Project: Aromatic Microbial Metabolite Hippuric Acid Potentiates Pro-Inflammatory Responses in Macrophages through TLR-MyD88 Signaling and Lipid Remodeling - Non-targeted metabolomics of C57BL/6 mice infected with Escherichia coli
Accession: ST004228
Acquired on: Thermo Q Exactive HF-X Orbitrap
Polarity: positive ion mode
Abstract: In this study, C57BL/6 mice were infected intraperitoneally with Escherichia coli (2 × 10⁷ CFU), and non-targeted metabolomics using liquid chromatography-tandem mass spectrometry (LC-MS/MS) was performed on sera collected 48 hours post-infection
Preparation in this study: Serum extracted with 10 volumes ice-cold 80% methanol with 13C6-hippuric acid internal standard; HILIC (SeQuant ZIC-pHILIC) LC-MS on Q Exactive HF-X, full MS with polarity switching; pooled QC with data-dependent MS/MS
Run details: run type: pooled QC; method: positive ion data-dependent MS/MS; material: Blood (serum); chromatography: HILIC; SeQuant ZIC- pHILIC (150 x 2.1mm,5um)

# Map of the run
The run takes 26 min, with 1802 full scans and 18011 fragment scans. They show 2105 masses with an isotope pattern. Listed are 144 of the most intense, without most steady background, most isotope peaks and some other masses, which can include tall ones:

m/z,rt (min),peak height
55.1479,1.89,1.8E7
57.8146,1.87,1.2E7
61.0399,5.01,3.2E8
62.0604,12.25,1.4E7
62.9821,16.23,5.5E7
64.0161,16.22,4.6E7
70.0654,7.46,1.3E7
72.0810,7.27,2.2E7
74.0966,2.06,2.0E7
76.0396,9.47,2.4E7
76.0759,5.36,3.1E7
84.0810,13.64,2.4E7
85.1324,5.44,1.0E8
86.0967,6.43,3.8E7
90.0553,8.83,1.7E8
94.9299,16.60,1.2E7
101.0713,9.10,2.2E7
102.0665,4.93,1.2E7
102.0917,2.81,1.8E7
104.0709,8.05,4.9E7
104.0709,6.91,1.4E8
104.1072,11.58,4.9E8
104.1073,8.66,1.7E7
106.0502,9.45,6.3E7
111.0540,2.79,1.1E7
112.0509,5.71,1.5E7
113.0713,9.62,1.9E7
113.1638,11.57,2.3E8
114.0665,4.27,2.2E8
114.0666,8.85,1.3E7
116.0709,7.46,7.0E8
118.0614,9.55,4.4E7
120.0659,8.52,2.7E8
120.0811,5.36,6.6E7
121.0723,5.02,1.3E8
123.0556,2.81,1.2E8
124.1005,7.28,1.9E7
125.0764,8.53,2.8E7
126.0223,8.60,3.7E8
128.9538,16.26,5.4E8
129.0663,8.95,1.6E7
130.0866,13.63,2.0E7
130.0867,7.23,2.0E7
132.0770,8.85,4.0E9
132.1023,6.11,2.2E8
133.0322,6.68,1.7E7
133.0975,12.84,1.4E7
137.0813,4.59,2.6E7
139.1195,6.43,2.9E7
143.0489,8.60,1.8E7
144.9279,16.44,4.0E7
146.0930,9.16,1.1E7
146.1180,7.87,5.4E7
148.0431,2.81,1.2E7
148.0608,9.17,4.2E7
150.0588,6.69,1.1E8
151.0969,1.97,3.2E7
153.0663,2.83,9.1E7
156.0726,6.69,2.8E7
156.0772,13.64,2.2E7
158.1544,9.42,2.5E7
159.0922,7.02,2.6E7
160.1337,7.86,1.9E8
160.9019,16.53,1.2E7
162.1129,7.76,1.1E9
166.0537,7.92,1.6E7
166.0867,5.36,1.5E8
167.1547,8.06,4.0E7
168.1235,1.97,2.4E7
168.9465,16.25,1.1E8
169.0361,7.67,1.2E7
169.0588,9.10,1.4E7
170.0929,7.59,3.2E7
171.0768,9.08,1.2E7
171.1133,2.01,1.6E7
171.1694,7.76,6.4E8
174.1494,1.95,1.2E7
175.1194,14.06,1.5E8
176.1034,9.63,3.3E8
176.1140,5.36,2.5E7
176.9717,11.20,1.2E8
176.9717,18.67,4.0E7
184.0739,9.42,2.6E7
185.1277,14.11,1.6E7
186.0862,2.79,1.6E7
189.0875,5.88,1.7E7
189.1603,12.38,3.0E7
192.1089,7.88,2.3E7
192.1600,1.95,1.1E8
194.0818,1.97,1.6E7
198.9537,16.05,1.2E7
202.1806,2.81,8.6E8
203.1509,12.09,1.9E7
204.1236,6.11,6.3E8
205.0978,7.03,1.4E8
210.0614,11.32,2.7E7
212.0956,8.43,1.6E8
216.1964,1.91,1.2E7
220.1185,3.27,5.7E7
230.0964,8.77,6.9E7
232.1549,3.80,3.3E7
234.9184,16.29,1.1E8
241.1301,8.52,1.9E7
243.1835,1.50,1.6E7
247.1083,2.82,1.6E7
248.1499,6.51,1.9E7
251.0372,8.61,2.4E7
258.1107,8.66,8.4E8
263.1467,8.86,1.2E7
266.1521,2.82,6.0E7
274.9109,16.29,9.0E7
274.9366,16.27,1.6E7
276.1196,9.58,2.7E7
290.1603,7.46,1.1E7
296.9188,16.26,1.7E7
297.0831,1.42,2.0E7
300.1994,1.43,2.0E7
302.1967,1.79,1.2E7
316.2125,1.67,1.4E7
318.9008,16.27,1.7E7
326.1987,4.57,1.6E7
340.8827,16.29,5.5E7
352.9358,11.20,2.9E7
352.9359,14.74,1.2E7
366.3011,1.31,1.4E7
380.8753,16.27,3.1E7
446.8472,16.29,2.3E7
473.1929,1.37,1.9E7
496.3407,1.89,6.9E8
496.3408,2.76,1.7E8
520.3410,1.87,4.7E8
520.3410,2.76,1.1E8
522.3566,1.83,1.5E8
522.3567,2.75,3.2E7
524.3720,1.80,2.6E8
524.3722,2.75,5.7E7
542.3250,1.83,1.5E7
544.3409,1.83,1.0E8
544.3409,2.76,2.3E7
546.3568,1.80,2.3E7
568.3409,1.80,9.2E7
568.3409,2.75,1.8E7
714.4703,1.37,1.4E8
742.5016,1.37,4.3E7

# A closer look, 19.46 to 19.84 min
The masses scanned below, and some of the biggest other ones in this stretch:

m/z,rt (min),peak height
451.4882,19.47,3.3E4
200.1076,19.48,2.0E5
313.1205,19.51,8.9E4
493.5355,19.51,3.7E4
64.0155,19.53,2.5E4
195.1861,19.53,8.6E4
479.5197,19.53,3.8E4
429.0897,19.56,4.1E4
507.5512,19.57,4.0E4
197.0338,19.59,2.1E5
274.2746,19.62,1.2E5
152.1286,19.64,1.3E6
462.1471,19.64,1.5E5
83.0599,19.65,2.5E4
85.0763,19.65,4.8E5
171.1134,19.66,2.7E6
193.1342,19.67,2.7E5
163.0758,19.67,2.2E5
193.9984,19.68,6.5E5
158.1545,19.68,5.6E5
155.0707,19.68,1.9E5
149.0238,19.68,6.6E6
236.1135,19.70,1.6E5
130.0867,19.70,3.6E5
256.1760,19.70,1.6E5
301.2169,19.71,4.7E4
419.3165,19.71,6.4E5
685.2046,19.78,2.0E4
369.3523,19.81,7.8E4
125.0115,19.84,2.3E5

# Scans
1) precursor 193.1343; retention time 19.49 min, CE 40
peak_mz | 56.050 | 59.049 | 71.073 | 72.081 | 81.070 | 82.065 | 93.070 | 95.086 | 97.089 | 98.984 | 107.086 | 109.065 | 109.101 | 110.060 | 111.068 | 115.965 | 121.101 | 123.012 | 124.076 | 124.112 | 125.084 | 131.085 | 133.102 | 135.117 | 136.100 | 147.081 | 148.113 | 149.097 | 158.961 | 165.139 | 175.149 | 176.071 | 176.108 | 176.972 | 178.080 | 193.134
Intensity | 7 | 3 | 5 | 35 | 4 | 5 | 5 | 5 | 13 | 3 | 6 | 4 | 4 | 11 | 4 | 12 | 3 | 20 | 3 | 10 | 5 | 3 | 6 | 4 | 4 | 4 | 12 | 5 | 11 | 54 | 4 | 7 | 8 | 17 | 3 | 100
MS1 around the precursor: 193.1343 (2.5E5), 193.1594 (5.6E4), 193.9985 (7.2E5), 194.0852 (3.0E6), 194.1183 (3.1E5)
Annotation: Ion formula C11H17N2O+; adduct and structure open.
Peaks:
- 56.050 = C3H6N+
- 59.049 = C3H7O+
- 72.081 = C4H10N+
- 81.070 = C6H9+
- 82.065 = C5H8N+
- 93.070 = C7H9+
- 95.086 = C7H11+ (C4H6N2O lost)
- 107.086 = C8H11+ (C3H6N2O lost)
- 109.065 = C7H9O+ (C4H8N2 lost)
- 109.101 = C8H13+ (C3H4N2O lost)
- 110.060 = C6H8NO+ (C5H9N lost)
- 121.101 = C9H13+ (C2H4N2O lost)
- 124.076 = C7H10NO+ (C4H7N lost)
- 124.112 = C8H14N+ (C3H3NO lost)
- 131.085 = C10H11+ (CH6N2O lost)
- 133.102 = C10H13+ (CH4N2O lost)
- 135.117 = C10H15+ (CH2N2O lost)
- 147.081 = C10H11O+ (CH6N2 lost)
- 148.113 = C10H14N+ (CH3NO lost)
- 149.097 = C10H13O+ (CH4N2 lost)
- 165.139 = C10H17N2+ (CO lost)
- 176.108 = C11H14NO+ (NH3 lost)
- 193.134 = C11H17N2O+ (precursor)

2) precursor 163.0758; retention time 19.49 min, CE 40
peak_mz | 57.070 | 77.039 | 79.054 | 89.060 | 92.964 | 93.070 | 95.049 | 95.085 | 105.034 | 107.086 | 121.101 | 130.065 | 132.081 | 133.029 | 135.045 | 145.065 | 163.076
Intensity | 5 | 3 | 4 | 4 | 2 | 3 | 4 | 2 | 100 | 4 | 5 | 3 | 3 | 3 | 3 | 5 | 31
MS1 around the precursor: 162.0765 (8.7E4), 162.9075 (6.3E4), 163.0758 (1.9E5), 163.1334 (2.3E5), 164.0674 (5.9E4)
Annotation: Ion formula C10H11O2+; adduct and structure open.
Peaks:
- 95.049 = C6H7O+ (C4H4O lost)
- 105.034 = C7H5O+ (C3H6O lost)
- 145.065 = C10H9O+ (H2O lost)
- 163.076 = C10H11O2+ (precursor)
Candidates for C10H10O2 [M+H]+, with the chance of each:
- Allyl benzoate, C=CCOC(=O)c1ccccc1 0.20
- Benzoylacetone, CC(=O)CC(=O)c1ccccc1 0.10
- cyclopropyl benzoate, O=C(OC1CC1)c1ccccc1 0.06
- not listed 0.64

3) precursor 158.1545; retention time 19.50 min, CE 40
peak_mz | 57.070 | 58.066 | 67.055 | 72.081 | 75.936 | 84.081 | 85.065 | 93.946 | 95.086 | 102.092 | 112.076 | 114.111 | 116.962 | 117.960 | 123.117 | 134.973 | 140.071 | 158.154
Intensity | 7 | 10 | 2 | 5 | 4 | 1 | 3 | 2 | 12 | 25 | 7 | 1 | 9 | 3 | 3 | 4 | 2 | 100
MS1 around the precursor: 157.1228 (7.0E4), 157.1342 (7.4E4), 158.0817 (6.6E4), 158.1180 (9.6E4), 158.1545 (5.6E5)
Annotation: Ion formula probably C9H20NO+.
Peaks:
- 57.070 = C4H9+
- 58.066 = C3H8N+
- 67.055 = C5H7+
- 72.081 = C4H10N+ (C5H10O lost)
- 84.081 = C5H10N+ (C4H10O lost)
- 85.065 = C5H9O+ (C4H11N lost)
- 95.086 = C7H11+
- 102.092 = C5H12NO+ (C4H8 lost)
- 123.117 = C9H15+ (H2O + NH3 lost)
- 158.154 = C9H20NO+ (precursor)

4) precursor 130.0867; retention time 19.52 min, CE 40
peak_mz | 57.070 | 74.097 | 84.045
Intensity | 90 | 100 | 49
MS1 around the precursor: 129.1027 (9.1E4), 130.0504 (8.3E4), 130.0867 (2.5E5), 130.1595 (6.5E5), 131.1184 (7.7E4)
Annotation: C6H12NO2+; most likely C6H11NO2 as [M+H]+. No structure assigned.
Peaks:
- 57.070 = C4H9+ (C2H3NO2 lost)
- 74.097 = C4H12N+ (C2O2 lost)
- 84.045 = C4H6NO+ (C2H6O lost)
Candidates for C6H11NO2 [M+H]+, with the chance of each:
- Pipecolic acid, O=C(O)C1CCCCN1 0.38
- N-(2-methylpropyl)-2-oxoacetamide, CC(C)CNC(=O)C=O 0.04
- not listed 0.58

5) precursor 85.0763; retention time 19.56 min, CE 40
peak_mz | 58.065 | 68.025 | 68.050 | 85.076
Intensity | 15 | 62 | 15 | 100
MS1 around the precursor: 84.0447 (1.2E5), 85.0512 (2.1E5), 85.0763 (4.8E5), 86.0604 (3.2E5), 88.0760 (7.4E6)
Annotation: Ion formula C4H9N2+; adduct and structure open. Possibly formed in the source.

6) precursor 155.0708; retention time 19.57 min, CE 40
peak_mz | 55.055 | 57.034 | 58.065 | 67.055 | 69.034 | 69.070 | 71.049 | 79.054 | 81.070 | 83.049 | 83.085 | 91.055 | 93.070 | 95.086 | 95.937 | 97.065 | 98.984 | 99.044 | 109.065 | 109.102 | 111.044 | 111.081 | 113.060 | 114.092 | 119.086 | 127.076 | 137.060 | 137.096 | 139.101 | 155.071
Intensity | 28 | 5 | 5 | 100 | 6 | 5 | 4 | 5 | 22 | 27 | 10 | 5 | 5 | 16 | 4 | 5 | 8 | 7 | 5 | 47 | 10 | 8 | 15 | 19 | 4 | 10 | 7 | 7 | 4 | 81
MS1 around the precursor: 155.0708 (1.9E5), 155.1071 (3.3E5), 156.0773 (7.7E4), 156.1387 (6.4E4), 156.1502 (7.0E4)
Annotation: Ion formula C8H11O3+; adduct and structure open. Possibly formed in the source.
Peaks:
- 55.055 = C4H7+
- 57.034 = C3H5O+ (C5H6O2 lost)
- 67.055 = C5H7+ (C3H4O3 lost)
- 69.034 = C4H5O+ (C4H6O2 lost)
- 69.070 = C5H9+ (C3H2O3 lost)
- 79.054 = C6H7+ (C2H4O3 lost)
- 81.070 = C6H9+ (C2H2O3 lost)
- 83.049 = C5H7O+ (C3H4O2 lost)
- 83.085 = C6H11+ (C2O3 lost)
- 91.055 = C7H7+ (CH2O2 + H2O lost)
- 93.070 = C7H9+ (CH2O3 lost)
- 97.065 = C6H9O+ (C2H2O2 lost)
- 99.044 = C5H7O2+ (C3H4O lost)
- 109.065 = C7H9O+ (CH2O2 lost)
- 111.044 = C6H7O2+ (C2H4O lost)
- 111.081 = C7H11O+ (CO2 lost)
- 113.060 = C6H9O2+ (C2H2O lost)
- 127.076 = C7H11O2+ (CO lost)
- 137.060 = C8H9O2+ (H2O lost)
- 155.071 = C8H11O3+ (precursor)

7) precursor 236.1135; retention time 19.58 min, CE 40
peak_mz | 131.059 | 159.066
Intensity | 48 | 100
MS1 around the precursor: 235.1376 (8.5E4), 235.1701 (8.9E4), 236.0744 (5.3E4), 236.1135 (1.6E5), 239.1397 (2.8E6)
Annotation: Likely triacetin, CC(=O)OCC(COC(C)=O)OC(C)=O (C9H14O6, [M+NH4]+). This scan alone may not settle the call.
Peaks:
- 159.066 = C7H11O4+ (C2H7NO2 lost)
Candidates for C9H14O6 [M+NH4]+, with the chance of each:
- triacetin, CC(=O)OCC(COC(C)=O)OC(C)=O 0.74
- 1,1-diacetyloxypropan-2-yl acetate, CC(=O)OC(C)C(OC(C)=O)OC(C)=O 0.07
- not listed 0.19

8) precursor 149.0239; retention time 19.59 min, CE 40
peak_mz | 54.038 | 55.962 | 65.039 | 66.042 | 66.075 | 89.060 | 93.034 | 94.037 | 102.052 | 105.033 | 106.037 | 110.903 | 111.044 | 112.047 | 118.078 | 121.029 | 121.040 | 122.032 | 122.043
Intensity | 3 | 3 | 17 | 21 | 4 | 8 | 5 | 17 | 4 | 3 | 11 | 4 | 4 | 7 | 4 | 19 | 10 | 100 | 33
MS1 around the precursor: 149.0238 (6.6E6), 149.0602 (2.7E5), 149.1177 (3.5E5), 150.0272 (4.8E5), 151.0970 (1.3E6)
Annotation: Ion formula probably C8H5O3+. Some main peaks are unassigned, so the spectrum may be mixed.

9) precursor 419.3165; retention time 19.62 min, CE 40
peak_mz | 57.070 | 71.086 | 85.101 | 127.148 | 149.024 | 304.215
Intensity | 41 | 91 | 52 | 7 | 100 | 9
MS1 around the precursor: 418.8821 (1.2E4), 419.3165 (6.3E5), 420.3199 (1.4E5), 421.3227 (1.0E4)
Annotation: C26H43O4+; most likely C26H42O4 as [M+H]+. No structure assigned. Likely class: Benzene and substituted derivatives.
Peaks:
- 57.070 = C4H9+
- 71.086 = C5H11+
- 85.101 = C6H13+
- 127.148 = C9H19+
- 149.024 = C8H5O3+

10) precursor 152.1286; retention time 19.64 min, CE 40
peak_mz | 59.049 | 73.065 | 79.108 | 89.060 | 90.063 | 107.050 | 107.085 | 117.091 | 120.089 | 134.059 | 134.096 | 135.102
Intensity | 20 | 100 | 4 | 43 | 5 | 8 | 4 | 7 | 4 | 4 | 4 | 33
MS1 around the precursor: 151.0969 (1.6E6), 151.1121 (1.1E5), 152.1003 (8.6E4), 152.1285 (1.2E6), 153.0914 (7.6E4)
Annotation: C6H18NO3+; most likely C6H14O3 as [M+NH4]+. No structure assigned. Likely class: Organooxygen compounds.
Peaks:
- 59.049 = C3H7O+
- 73.065 = C4H9O+
- 89.060 = C4H9O2+
- 117.091 = C6H13O2+ (H2O + NH3 lost)
- 135.102 = C6H15O3+ (NH3 lost)
Candidates for C6H14O3 [M+NH4]+, with the chance of each:
- 2-(2-Ethoxyethoxy)ethanol, CCOCCOCCO 0.60
- not listed 0.40

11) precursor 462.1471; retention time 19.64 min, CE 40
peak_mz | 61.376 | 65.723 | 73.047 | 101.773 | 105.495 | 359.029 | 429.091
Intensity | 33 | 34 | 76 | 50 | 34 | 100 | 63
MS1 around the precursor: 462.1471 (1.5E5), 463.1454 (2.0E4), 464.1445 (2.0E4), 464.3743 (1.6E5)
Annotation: Likely siloxane background ion.

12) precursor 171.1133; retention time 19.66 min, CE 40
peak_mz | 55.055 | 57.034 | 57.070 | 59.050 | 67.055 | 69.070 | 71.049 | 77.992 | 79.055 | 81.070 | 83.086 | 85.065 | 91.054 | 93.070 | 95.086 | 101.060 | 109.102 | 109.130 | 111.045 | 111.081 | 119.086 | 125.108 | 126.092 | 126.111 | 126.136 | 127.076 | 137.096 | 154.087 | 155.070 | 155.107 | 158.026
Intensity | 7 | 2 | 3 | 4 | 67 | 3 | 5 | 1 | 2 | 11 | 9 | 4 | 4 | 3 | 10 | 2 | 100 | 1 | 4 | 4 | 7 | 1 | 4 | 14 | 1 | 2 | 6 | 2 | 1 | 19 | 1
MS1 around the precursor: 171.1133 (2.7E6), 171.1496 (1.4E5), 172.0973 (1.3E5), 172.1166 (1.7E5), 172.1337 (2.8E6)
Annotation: Ion formula C8H15N2O2+; adduct and structure open.

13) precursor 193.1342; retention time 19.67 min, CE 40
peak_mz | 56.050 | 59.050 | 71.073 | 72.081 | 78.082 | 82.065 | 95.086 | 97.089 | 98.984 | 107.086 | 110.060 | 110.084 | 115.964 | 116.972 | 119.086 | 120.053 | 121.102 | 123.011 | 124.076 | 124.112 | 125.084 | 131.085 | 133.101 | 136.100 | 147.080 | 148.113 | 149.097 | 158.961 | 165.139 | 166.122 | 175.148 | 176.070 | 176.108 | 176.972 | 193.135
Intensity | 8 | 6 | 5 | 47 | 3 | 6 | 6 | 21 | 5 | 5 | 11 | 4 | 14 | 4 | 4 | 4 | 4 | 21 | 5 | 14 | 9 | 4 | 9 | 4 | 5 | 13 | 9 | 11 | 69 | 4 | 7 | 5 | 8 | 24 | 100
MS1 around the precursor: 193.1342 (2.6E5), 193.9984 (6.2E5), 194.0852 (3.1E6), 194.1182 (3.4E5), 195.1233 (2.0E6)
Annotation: Ion formula C11H17N2O+; adduct and structure open.
Peaks:
- 56.050 = C3H6N+
- 59.050 = C3H7O+
- 72.081 = C4H10N+
- 82.065 = C5H8N+
- 95.086 = C7H11+ (C4H6N2O lost)
- 107.086 = C8H11+ (C3H6N2O lost)
- 110.060 = C6H8NO+ (C5H9N lost)
- 119.086 = C9H11+ (C2H6N2O lost)
- 121.102 = C9H13+ (C2H4N2O lost)
- 124.076 = C7H10NO+ (C4H7N lost)
- 124.112 = C8H14N+ (C3H3NO lost)
- 131.085 = C10H11+ (CH6N2O lost)
- 133.101 = C10H13+ (CH4N2O lost)
- 147.080 = C10H11O+ (CH6N2 lost)
- 148.113 = C10H14N+ (CH3NO lost)
- 149.097 = C10H13O+ (CH4N2 lost)
- 165.139 = C10H17N2+ (CO lost)
- 166.122 = C10H16NO+ (HCN lost)
- 176.108 = C11H14NO+ (NH3 lost)
- 193.135 = C11H17N2O+ (precursor)

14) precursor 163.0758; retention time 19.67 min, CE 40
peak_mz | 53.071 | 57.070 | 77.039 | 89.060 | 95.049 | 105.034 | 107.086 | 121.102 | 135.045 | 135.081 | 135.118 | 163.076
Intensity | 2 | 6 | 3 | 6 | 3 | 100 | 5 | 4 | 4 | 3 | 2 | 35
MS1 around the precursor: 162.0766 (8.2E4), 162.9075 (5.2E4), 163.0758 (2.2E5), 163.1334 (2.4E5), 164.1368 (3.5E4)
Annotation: Ion formula C10H11O2+; adduct and structure open.
Peaks:
- 105.034 = C7H5O+ (C3H6O lost)
- 107.086 = C8H11+ (C2O2 lost)
- 163.076 = C10H11O2+ (precursor)
Candidates for C10H10O2 [M+H]+, with the chance of each:
- Allyl benzoate, C=CCOC(=O)c1ccccc1 0.20
- Benzoylacetone, CC(=O)CC(=O)c1ccccc1 0.10
- cyclopropyl benzoate, O=C(OC1CC1)c1ccccc1 0.06
- not listed 0.64

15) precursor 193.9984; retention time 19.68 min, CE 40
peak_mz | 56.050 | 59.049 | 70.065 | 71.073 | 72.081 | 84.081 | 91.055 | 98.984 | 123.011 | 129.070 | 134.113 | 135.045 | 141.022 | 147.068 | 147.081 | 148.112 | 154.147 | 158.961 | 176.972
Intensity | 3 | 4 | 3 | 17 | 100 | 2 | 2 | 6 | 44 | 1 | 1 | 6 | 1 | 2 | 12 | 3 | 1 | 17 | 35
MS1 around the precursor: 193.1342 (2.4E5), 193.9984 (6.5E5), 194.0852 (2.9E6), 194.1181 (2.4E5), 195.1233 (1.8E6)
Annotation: CH10NO6P2+; most likely CH6O6P2 as [M+NH4]+. No structure assigned. The spectrum may be mixed.

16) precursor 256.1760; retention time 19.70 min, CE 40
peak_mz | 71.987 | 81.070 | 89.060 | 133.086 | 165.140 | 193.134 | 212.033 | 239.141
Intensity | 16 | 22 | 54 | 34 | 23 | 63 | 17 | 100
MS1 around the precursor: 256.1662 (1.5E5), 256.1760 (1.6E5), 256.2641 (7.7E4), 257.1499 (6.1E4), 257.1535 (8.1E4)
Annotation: Ion formula C10H26NO6+; adduct and structure open. This scan alone may not settle the call. The spectrum may be mixed.

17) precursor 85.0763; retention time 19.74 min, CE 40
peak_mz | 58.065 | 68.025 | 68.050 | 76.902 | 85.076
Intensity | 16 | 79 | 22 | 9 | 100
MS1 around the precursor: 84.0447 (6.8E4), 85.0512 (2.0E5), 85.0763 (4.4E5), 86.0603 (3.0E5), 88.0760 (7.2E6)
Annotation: Ion formula C4H9N2+; adduct and structure open. This scan alone may not settle the call.

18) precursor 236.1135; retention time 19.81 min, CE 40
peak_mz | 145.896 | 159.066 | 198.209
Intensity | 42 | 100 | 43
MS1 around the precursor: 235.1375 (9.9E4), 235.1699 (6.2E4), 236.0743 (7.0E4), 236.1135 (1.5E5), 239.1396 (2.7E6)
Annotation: [M+NH4]+ of C9H14O6; a weak lead is triacetin, CC(=O)OCC(COC(C)=O)OC(C)=O or something close to it.
Peaks:
- 159.066 = C7H11O4+ (C2H7NO2 lost)
Candidates for C9H14O6 [M+NH4]+, with the chance of each:
- triacetin, CC(=O)OCC(COC(C)=O)OC(C)=O 0.41
- not listed 0.59

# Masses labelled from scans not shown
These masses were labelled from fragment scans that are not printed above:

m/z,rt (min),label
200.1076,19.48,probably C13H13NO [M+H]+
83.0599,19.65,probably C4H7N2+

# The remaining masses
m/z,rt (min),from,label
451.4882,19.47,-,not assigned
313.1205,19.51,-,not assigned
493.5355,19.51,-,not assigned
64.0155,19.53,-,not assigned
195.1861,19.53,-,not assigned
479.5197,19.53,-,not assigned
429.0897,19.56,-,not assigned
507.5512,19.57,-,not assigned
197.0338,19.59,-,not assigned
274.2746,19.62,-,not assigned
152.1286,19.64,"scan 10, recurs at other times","probably C6H14O3 [M+NH4]+ (perhaps background, or a peak's tail)"
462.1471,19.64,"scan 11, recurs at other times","probably a siloxane background ion (perhaps background, or a peak's tail)"
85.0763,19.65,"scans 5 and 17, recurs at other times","probably C4H9N2+ (perhaps background, or a peak's tail)"
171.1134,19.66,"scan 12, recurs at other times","probably C8H15N2O2+ (perhaps background, or a peak's tail)"
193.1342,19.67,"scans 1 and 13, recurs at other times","C11H17N2O+ (perhaps background, or a peak's tail)"
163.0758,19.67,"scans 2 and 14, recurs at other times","C10H11O2+ (perhaps background, or a peak's tail)"
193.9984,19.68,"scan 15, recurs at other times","probably CH6O6P2 [M+NH4]+ (the spectrum may be mixed) (perhaps background, or a peak's tail)"
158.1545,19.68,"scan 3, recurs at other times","tentatively C9H20NO+ (perhaps background, or a peak's tail)"
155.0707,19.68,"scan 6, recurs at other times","C8H11O3+ (perhaps background, or a peak's tail)"
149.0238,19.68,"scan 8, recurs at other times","tentatively C8H5O3+ (the spectrum may be mixed) (perhaps background, or a peak's tail)"
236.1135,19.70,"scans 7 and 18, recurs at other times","likely triacetin, C9H14O6 [M+NH4]+ (perhaps background, or a peak's tail)"
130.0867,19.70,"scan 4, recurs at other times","probably C6H11NO2 [M+H]+ (perhaps background, or a peak's tail)"
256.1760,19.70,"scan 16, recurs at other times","probably C10H26NO6+ (the spectrum may be mixed) (perhaps background, or a peak's tail)"
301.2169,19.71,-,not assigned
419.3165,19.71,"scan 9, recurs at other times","probably C26H42O4 [M+H]+ (perhaps background, or a peak's tail)"
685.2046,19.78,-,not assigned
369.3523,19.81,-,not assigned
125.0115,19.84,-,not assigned